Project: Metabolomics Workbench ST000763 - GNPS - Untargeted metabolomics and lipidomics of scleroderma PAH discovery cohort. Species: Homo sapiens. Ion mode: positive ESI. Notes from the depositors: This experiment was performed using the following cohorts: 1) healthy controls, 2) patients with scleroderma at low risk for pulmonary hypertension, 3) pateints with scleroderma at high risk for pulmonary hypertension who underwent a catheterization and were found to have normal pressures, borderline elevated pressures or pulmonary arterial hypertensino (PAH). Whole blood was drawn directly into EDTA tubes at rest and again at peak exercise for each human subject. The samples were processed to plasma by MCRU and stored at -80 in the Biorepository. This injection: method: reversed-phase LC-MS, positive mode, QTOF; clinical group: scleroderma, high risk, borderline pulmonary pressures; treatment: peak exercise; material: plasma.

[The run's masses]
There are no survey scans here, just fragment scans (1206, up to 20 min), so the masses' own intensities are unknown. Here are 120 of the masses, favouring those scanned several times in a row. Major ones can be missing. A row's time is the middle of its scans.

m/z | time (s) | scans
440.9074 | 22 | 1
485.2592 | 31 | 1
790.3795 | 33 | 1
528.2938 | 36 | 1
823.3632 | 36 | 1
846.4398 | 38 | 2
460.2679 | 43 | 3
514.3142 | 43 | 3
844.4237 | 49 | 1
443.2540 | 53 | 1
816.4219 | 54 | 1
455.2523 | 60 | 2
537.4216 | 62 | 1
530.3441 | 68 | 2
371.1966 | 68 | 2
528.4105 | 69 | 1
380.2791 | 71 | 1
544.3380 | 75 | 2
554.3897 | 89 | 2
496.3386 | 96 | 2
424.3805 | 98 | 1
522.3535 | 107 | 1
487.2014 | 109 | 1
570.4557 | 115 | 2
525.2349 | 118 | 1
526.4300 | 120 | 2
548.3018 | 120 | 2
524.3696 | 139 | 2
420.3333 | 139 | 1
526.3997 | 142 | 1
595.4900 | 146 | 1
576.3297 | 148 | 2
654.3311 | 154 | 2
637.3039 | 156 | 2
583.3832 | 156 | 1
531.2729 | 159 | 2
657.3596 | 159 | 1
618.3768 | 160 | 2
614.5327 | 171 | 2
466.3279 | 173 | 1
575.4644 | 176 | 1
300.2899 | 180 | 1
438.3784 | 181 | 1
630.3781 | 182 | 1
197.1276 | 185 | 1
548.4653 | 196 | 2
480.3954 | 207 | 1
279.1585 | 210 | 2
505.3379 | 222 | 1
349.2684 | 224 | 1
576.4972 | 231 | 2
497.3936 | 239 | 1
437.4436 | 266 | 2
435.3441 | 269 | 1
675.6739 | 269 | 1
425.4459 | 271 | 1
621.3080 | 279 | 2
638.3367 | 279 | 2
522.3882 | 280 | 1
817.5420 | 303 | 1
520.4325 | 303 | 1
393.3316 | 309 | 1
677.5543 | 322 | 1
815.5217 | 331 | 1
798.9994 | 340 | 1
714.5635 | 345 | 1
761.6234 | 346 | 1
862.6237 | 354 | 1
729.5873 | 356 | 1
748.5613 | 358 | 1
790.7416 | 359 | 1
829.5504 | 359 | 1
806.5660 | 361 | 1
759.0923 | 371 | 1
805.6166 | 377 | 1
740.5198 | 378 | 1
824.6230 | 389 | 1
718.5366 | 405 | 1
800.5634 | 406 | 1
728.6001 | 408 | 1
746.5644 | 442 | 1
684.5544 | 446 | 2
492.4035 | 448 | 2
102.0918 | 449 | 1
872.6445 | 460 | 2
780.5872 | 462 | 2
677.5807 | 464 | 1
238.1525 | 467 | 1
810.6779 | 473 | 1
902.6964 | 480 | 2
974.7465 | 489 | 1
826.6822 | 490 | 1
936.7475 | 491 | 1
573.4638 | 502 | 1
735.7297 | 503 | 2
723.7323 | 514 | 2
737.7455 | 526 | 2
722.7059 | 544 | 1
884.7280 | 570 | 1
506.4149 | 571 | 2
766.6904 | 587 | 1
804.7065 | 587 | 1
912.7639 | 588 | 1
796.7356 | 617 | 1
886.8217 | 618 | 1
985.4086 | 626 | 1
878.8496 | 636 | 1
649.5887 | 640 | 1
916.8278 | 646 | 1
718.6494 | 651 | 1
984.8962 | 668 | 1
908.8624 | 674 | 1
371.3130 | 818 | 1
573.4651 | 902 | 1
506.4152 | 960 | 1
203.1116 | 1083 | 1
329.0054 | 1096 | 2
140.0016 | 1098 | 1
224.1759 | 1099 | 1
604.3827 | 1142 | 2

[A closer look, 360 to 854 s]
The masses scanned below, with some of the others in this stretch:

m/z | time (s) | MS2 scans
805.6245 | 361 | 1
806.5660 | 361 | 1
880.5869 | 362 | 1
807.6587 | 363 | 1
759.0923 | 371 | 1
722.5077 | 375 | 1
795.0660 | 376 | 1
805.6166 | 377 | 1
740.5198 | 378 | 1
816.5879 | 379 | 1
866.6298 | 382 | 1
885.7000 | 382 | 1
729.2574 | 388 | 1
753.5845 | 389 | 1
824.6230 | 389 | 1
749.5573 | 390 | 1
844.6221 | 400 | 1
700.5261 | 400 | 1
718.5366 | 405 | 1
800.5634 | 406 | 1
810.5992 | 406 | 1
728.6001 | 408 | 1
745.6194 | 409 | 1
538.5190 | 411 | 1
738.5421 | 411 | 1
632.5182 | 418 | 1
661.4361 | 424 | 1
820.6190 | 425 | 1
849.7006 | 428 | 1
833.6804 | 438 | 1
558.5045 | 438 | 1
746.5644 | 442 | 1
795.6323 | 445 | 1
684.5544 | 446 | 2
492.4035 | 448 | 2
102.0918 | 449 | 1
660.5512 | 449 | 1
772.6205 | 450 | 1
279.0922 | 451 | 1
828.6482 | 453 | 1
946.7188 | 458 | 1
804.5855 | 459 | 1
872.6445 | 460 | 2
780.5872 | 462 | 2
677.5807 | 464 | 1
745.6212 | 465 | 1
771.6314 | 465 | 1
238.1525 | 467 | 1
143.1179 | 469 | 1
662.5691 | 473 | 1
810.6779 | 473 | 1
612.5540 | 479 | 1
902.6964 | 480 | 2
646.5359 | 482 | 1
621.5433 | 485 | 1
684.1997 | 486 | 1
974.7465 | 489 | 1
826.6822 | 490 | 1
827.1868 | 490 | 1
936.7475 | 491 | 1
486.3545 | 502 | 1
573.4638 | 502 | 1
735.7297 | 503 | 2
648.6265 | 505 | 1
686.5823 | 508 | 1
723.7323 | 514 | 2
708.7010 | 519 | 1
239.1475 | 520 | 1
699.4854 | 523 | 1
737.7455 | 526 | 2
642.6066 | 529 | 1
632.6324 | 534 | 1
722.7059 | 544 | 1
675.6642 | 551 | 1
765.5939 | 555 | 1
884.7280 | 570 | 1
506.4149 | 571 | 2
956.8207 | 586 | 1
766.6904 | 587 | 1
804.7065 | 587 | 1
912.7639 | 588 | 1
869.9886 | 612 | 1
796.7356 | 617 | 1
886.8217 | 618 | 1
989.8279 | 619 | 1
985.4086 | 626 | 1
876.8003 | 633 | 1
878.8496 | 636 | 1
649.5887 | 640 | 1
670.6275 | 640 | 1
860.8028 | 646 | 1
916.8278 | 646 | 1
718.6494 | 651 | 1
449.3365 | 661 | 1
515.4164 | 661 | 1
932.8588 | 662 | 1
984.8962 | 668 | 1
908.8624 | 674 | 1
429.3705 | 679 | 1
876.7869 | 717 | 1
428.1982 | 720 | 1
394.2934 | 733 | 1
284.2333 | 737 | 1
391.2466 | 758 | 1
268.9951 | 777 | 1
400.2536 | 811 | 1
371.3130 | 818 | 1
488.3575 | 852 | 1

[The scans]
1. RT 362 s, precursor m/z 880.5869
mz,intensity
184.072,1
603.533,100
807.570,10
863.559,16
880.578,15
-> C45H87NO13P+; most likely C45H83O13P as [M+NH4]+. No structure assigned. Class: Glycerophospholipids.
Fragment ions:
863.559: C45H84O13P+ (loss of NH3)
603.533: C39H71O4+

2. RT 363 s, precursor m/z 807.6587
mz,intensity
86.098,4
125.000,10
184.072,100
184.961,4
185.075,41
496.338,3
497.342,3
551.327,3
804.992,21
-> Lipid PC 36:0 (C44H88NO8P, [M+NH4]+); chains and positions are not fixed.
Fragment ions:
184.072: C5H15NO4P+
125.000: C2H6O4P+

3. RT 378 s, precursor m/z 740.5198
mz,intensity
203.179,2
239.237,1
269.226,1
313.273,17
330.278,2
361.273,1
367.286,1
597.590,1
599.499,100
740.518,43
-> Level 3: PE 36:4 | C41H74NO8P | [M+H]+.
Fragment ions:
740.518: C41H75NO8P+ (precursor)
599.499: C39H67O4+ (loss of C2H8NO4P)
313.273: C19H37O3+

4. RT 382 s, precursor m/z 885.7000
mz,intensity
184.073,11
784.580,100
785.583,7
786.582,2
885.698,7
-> Probably PC 42:3, C50H94NO8P, as [M+NH4]+.
Fragment ions:
885.698: C50H98N2O8P+ (precursor)
784.580: C44H83NO8P+ (loss of C6H15N)
184.073: C5H15NO4P+

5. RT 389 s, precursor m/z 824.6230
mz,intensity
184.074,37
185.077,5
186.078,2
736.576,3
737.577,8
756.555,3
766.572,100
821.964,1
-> Tentative composition C47H87NO8P+.
Fragment ions:
766.572: C44H81NO7P+ (loss of C3H6O)
184.074: C5H15NO4P+

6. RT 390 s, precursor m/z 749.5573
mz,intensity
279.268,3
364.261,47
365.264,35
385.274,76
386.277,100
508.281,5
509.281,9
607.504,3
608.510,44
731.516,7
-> Tentative formulas, best first: C43H78N2O6P+ 0.09.

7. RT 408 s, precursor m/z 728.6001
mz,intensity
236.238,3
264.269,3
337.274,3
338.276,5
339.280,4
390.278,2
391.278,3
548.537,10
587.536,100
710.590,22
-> C42H82NO8+; most likely C42H81NO8 as [M+H]+. No structure assigned. Class: Sphingolipids. This scan alone may not settle the call.
Fragment ions:
710.590: C42H80NO7+ (loss of H2O)
587.536: C39H71O3+
548.537: C36H70NO2+ (loss of C6H12O6)

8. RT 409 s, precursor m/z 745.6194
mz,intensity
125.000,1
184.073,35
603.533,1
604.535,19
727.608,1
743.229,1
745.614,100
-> sphingomyelin; SM 37:1;O2; C42H85N2O6P; [M+H]+. Only the total of carbons and double bonds is known.
Fragment ions:
745.614: C42H86N2O6P+ (precursor)
184.073: C5H15NO4P+

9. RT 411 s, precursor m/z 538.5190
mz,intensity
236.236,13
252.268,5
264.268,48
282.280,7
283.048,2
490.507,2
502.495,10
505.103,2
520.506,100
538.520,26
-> Lipid: Cer 18:1;O2/16:0 (C34H67NO3, [M+H]+).
Fragment ions:
538.520: C34H68NO3+ (precursor)
520.506: C34H66NO2+ (loss of H2O)
502.495: C34H64NO+ (loss of 2 H2O)
282.280: C18H36NO+
264.268: C18H34N+
252.268: C17H34N+
236.236: C16H30N+

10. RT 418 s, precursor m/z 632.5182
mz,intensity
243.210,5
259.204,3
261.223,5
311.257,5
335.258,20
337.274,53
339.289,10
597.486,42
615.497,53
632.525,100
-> C39H70NO5+; most likely C39H66O5 as [M+NH4]+. No structure assigned. Class: Glycerolipids.
Fragment ions:
632.525: C39H70NO5+ (precursor)
615.497: C39H67O5+ (loss of NH3)
597.486: C39H65O4+ (loss of H2O + NH3)
339.289: C21H39O3+
337.274: C21H37O3+
335.258: C21H35O3+
311.257: C19H35O3+
261.223: C18H29O+
259.204: C18H27O+
243.210: C18H27+

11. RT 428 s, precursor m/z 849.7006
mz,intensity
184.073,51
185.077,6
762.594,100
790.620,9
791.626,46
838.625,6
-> The ion is C47H98N2O8P+.

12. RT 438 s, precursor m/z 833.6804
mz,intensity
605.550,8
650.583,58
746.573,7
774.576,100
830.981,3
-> Tentative composition C47H95NO8P+. What was isolated is the M+1 isotope of that ion.

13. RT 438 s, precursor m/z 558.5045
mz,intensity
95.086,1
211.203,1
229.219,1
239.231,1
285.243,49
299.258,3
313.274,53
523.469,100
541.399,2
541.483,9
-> [M+NH4]+ of DG 14:0_16:0, C33H64O5 (rule-based lipid annotation).
Fragment ions:
541.483: C33H65O5+ (loss of NH3)
523.469: C33H63O4+ (loss of H2O + NH3)
313.274: C19H37O3+
285.243: C17H33O3+

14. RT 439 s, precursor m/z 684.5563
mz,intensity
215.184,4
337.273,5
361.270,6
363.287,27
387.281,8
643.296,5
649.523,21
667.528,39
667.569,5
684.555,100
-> DG 20:3_20:4, C43H70O5, [M+NH4]+; diacylglycerol by its class-specific fragments.
Fragment ions:
684.555: C43H74NO5+ (precursor)
667.528: C43H71O5+ (loss of NH3)
649.523: C43H69O4+ (loss of H2O + NH3)
363.287: C23H39O3+
337.273: C21H37O3+

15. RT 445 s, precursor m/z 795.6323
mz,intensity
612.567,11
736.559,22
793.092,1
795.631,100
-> C44H89N2NaO6P+; most likely C44H89N2O6P as [M+Na]+. No structure assigned. Class: Sphingolipids.
Fragment ions:
795.631: C44H89N2NaO6P+ (precursor)
736.559: C41H80NNaO6P+ (loss of C3H9N)

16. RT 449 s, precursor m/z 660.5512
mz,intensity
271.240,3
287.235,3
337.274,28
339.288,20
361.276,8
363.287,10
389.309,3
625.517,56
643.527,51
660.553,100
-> [M+NH4]+ of DG 38:5, C41H70O5 (rule-based lipid annotation).
Fragment ions:
660.553: C41H74NO5+ (precursor)
643.527: C41H71O5+ (loss of NH3)
625.517: C41H69O4+ (loss of H2O + NH3)
363.287: C23H39O3+
361.276: C26H35N+•
339.288: C21H39O3+
337.274: C21H37O3+
287.235: C20H31O+
271.240: C20H31+

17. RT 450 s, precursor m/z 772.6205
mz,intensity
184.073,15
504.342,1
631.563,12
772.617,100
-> Probably PC O-36:2, C44H86NO7P, as [M+H]+.
Fragment ions:
772.617: C44H87NO7P+ (precursor)
631.563: C41H75O4+
504.342: C26H51NO6P+
184.073: C5H15NO4P+

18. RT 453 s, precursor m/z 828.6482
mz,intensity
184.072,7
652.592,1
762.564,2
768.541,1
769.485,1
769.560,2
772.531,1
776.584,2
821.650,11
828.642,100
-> Tentative composition C47H91NO8P+.

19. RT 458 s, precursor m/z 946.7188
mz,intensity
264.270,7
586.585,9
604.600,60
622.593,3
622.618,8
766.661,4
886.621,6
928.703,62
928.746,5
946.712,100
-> C52H100NO13+; most likely C52H99NO13 as [M+H]+. No structure assigned. Class: Sphingolipids.
Fragment ions:
946.712: C52H100NO13+ (precursor)
928.703: C52H98NO12+ (loss of H2O)
766.661: C46H88NO7+ (loss of C6H12O6)
604.600: C40H78NO2+
264.270: C18H34N+

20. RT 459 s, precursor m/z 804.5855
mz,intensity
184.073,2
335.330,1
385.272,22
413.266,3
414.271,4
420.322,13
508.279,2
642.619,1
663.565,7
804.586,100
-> The ion is C47H83NO7P+. Class: Glycerophospholipids.
Fragment ions:
804.586: C47H83NO7P+ (precursor)
642.619: C43H80NO2+ (loss of C4H3O5P)
508.279: C27H43NO6P+
420.322: C22H47NO4P+
335.330: C23H43O+
184.073: C5H15NO4P+

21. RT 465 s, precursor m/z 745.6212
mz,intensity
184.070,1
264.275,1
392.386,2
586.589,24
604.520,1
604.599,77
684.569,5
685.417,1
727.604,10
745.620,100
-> C42H86N2O6P+; most likely C42H85N2O6P as [M+H]+. No structure assigned. Class: Organic phosphoric acids and derivatives.
Fragment ions:
745.620: C42H86N2O6P+ (precursor)
684.569: C40H79NO5P+ (loss of C2H7NO)
604.599: C40H78NO2+ (loss of C2H8NO4P)
586.589: C40H76NO+

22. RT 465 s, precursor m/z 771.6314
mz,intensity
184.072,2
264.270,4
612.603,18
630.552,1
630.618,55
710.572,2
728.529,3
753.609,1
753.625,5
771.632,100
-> C44H88N2O6P+; most likely C44H87N2O6P as [M+H]+. No structure assigned. Class: Organic phosphoric acids and derivatives.
Fragment ions:
771.632: C44H88N2O6P+ (precursor)
753.625: C44H86N2O5P+ (loss of H2O)
630.618: C42H80NO2+ (loss of C2H8NO4P)
264.270: C18H34N+

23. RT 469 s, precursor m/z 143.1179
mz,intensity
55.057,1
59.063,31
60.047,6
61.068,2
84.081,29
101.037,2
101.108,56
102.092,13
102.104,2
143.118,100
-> C7H15N2O+; most likely C7H14N2O as [M+H]+. No structure assigned.
Fragment ions:
143.118: C7H15N2O+ (precursor)
102.092: C5H12NO+ (loss of C2H3N)
101.108: C5H13N2+ (loss of C2H2O)
84.081: C5H10N+ (loss of C2H5NO)

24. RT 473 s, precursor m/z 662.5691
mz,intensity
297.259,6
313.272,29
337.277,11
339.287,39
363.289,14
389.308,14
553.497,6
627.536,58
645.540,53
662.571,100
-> Level 3: DG 38:4 | C41H72O5 | [M+NH4]+.
Fragment ions:
662.571: C41H76NO5+ (precursor)
645.540: C41H73O5+ (loss of NH3)
627.536: C41H71O4+ (loss of H2O + NH3)
553.497: C38H65O2+
389.308: C25H41O3+
363.289: C23H39O3+
339.287: C21H39O3+
337.277: C24H35N+•
313.272: C19H37O3+
297.259: C22H33+

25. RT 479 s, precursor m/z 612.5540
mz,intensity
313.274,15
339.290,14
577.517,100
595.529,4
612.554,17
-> C37H74NO5+; most likely C37H70O5 as [M+NH4]+. No structure assigned. Class: Glycerolipids.
Fragment ions:
612.554: C37H74NO5+ (precursor)
595.529: C37H71O5+ (loss of NH3)
577.517: C37H69O4+ (loss of H2O + NH3)
339.290: C21H39O3+
313.274: C19H37O3+

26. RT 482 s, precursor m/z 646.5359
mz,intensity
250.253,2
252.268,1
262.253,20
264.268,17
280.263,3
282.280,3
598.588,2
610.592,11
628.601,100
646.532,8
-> Tentative composition C38H73NNaO5+. This ion alone may not settle the call. Much of the strong signal is not assigned to this ion.

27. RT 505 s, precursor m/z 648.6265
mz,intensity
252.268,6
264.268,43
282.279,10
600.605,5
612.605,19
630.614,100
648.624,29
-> ceramide; Cer 18:1;O2/24:1; C42H81NO3; [M+H]+.
Fragment ions:
648.624: C42H82NO3+ (precursor)
630.614: C42H80NO2+ (loss of H2O)
612.605: C42H78NO+ (loss of 2 H2O)
600.605: C41H78NO+ (loss of CH4O2)
282.279: C18H36NO+
264.268: C18H34N+
252.268: C17H34N+

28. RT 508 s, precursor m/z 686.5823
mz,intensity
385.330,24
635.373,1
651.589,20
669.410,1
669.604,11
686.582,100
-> Appears at about the same time as scan 27, and the two masses fit one molecule, C42H81NO3, as [M+H]+ there and [M+K]+ here. That would make the ion C42H81KNO3+.

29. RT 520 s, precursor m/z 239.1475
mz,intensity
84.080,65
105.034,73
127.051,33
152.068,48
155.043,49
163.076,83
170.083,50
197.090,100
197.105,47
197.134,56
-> Low-mass fragments fit 84.080 C5H10N+. Possible markers: 84.080 (lysine or pipecolate immonium).

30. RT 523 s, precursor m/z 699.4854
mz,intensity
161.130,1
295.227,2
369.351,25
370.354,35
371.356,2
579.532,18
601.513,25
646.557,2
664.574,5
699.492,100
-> Tentative composition C37H73NaO8P+. Class: Glycerophospholipids.
Fragment ions:
699.492: C37H73NaO8P+ (precursor)
601.513: C37H70NaO4+ (loss of H3PO4)
579.532: C35H72NaO4+ (loss of C2HO4P)
295.227: C18H31O3+

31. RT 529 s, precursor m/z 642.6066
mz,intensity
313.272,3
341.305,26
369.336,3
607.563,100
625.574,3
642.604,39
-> Tentative composition C39H80NO5+.
Fragment ions:
642.604: C39H80NO5+ (precursor)
607.563: C39H75O4+ (loss of H2O + NH3)
341.305: C21H41O3+

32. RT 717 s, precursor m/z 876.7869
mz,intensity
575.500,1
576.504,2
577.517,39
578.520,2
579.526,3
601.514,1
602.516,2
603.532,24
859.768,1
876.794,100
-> Tentative composition C55H104NO6+.

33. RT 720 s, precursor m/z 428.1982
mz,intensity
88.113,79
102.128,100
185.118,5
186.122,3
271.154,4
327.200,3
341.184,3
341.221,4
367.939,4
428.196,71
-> Tentative formulas, best first: C23H30N3O3S+ 0.23. Low-mass fragments fit 102.128 C6H16N+, 88.113 C5H14N+.

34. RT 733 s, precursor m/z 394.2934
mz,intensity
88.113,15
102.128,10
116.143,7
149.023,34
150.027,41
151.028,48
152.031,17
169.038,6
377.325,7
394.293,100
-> Low-mass fragments fit 116.143 C7H18N+, 102.128 C6H16N+, 88.113 C5H14N+.

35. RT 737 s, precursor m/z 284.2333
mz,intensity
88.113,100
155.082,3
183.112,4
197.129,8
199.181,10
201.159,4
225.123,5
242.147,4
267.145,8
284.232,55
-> Tentative formulas, best first: C15H30N3O2+ 0.22. Low-mass fragments fit 88.113 C5H14N+.

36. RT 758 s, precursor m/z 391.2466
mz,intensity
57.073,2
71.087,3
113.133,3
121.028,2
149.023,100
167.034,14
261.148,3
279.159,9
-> Tentative formulas, best first: C23H35O5+ 0.69. If right, neutral C23H34O5, [M+H]+. If C23H35O5+: peaks explained: 279.159 C16H23O4+, 167.034 C8H7O4+, 149.023 C8H5O3+.

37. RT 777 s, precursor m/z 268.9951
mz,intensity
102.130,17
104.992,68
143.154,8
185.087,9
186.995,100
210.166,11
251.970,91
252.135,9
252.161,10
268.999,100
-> Tentative formulas, best first: C8H5N4O5S+ 0.22. Neutral losses: NH3 to 251.970.

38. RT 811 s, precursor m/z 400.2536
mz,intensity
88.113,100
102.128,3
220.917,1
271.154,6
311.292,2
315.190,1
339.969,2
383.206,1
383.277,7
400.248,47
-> Tentative formulas, best first: C17H38NO9+ 0.29. Low-mass fragments fit 88.113 C5H14N+.

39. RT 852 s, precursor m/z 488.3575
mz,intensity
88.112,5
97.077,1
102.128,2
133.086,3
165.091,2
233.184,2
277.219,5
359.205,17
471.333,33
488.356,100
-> [M+NH4]+ of C26H46O7; a weak lead is CC(C)(C)CC(C)(C)c1ccc(OCCOCCOCCOCCOCCOCCO)cc1 or something close to it. Class: Benzene and substituted derivatives.
Candidates for C26H46O7 [M+NH4]+, with the chance of each:
CC(C)(C)CC(C)(C)c1ccc(OCCOCCOCCOCCOCCOCCO)cc1: 0.45
something else: 0.55
Fragment ions:
488.356: C26H50NO7+ (precursor)
471.333: C26H47O7+ (loss of NH3)
359.205: C18H31O7+ (loss of C8H19N)
165.091: C10H13O2+

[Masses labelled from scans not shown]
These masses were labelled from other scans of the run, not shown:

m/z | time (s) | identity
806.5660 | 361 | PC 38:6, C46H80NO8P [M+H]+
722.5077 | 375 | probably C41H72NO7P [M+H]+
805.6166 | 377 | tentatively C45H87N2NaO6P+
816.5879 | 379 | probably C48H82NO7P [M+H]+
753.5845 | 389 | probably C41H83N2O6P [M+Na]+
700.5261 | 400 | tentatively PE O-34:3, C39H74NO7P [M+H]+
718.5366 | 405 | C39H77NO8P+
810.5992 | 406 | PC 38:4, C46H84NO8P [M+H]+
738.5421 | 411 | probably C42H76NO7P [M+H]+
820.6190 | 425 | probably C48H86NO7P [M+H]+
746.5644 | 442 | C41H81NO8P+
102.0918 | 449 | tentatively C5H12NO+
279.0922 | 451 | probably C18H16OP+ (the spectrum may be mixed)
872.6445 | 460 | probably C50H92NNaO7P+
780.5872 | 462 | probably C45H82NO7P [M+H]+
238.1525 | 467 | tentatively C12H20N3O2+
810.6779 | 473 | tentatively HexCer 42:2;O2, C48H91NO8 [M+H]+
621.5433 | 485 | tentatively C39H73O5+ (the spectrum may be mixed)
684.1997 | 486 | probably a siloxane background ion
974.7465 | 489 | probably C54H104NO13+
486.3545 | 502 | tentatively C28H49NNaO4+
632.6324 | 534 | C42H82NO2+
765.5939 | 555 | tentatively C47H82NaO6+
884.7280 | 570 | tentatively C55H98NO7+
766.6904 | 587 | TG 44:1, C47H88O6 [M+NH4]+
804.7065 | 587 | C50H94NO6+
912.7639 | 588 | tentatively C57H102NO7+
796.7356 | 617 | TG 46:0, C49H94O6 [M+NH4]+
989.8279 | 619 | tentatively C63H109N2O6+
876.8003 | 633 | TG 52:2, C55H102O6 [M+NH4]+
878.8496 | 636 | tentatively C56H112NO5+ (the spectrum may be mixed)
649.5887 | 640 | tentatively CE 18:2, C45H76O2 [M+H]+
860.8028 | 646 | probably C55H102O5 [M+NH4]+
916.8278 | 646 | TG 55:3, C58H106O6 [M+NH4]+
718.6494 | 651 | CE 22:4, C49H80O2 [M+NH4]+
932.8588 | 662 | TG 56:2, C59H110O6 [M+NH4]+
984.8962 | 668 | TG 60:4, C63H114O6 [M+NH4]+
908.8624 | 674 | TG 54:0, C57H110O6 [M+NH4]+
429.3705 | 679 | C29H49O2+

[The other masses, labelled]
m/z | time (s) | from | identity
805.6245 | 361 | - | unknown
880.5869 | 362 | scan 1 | probably C45H83O13P [M+NH4]+
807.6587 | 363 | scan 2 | PC 36:0, C44H88NO8P [M+NH4]+
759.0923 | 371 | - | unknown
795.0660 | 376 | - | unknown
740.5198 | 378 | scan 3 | PE 36:4, C41H74NO8P [M+H]+
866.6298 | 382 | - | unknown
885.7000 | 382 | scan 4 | likely PC 42:3, C50H94NO8P [M+NH4]+
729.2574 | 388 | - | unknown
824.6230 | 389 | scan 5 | tentatively C47H87NO8P+
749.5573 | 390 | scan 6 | unknown
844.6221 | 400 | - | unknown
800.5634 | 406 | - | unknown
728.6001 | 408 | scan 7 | probably C42H81NO8 [M+H]+
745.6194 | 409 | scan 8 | SM 37:1;O2, C42H85N2O6P [M+H]+
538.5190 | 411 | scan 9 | Cer 18:1;O2/16:0, C34H67NO3 [M+H]+
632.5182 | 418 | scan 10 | probably C39H66O5 [M+NH4]+
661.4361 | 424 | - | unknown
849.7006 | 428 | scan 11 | probably C47H98N2O8P+
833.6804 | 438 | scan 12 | perhaps an isotope peak of C47H95NO8P+
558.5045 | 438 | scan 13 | DG 14:0_16:0, C33H64O5 [M+NH4]+
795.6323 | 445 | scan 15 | probably C44H89N2O6P [M+Na]+
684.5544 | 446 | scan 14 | DG 20:3_20:4, C43H70O5 [M+NH4]+
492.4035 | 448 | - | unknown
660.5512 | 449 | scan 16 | DG 38:5, C41H70O5 [M+NH4]+
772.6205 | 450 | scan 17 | likely PC O-36:2, C44H86NO7P [M+H]+
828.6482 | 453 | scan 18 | tentatively C47H91NO8P+
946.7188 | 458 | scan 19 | probably C52H99NO13 [M+H]+
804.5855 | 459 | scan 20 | C47H83NO7P+
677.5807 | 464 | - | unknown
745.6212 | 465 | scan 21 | probably C42H85N2O6P [M+H]+
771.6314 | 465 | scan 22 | probably C44H87N2O6P [M+H]+
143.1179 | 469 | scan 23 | probably C7H14N2O [M+H]+
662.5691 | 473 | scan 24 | DG 38:4, C41H72O5 [M+NH4]+
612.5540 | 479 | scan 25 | probably C37H70O5 [M+NH4]+
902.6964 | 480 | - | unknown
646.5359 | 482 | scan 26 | tentatively C38H73NNaO5+ (the spectrum may be mixed)
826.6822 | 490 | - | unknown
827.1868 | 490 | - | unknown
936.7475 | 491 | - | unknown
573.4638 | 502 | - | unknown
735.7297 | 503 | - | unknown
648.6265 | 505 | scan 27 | Cer 18:1;O2/24:1, C42H81NO3 [M+H]+
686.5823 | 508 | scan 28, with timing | probably [M+K]+ of the molecule that gives 648.6265 (Cer 18:1;O2/24:1)
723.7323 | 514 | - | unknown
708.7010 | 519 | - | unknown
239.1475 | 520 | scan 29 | unknown
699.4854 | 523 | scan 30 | tentatively C37H73NaO8P+
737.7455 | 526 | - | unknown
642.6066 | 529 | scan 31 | tentatively C39H80NO5+
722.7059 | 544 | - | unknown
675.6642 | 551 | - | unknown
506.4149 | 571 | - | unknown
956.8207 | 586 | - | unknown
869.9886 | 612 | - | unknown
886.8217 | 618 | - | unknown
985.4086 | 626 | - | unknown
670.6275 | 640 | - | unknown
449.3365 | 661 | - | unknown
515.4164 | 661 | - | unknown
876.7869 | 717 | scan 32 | perhaps an isotope peak of C55H104NO6+
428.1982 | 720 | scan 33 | unknown
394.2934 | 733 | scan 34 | unknown
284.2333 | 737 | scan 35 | unknown
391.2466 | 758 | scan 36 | unknown
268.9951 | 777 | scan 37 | unknown
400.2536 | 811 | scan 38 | unknown
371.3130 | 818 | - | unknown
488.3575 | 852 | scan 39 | tentatively CC(C)(C)CC(C)(C)c1ccc(OCCOCCOCCOCCOCCOCCO)cc1 or an isomer, C26H46O7 [M+NH4]+, usually a lab contaminant

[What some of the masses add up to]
- At 505 s, 2 masses probably come from one molecule, Cer 18:1;O2/24:1 (C42H81NO3): 648.6265 [M+H]+ and 686.5823 [M+K]+.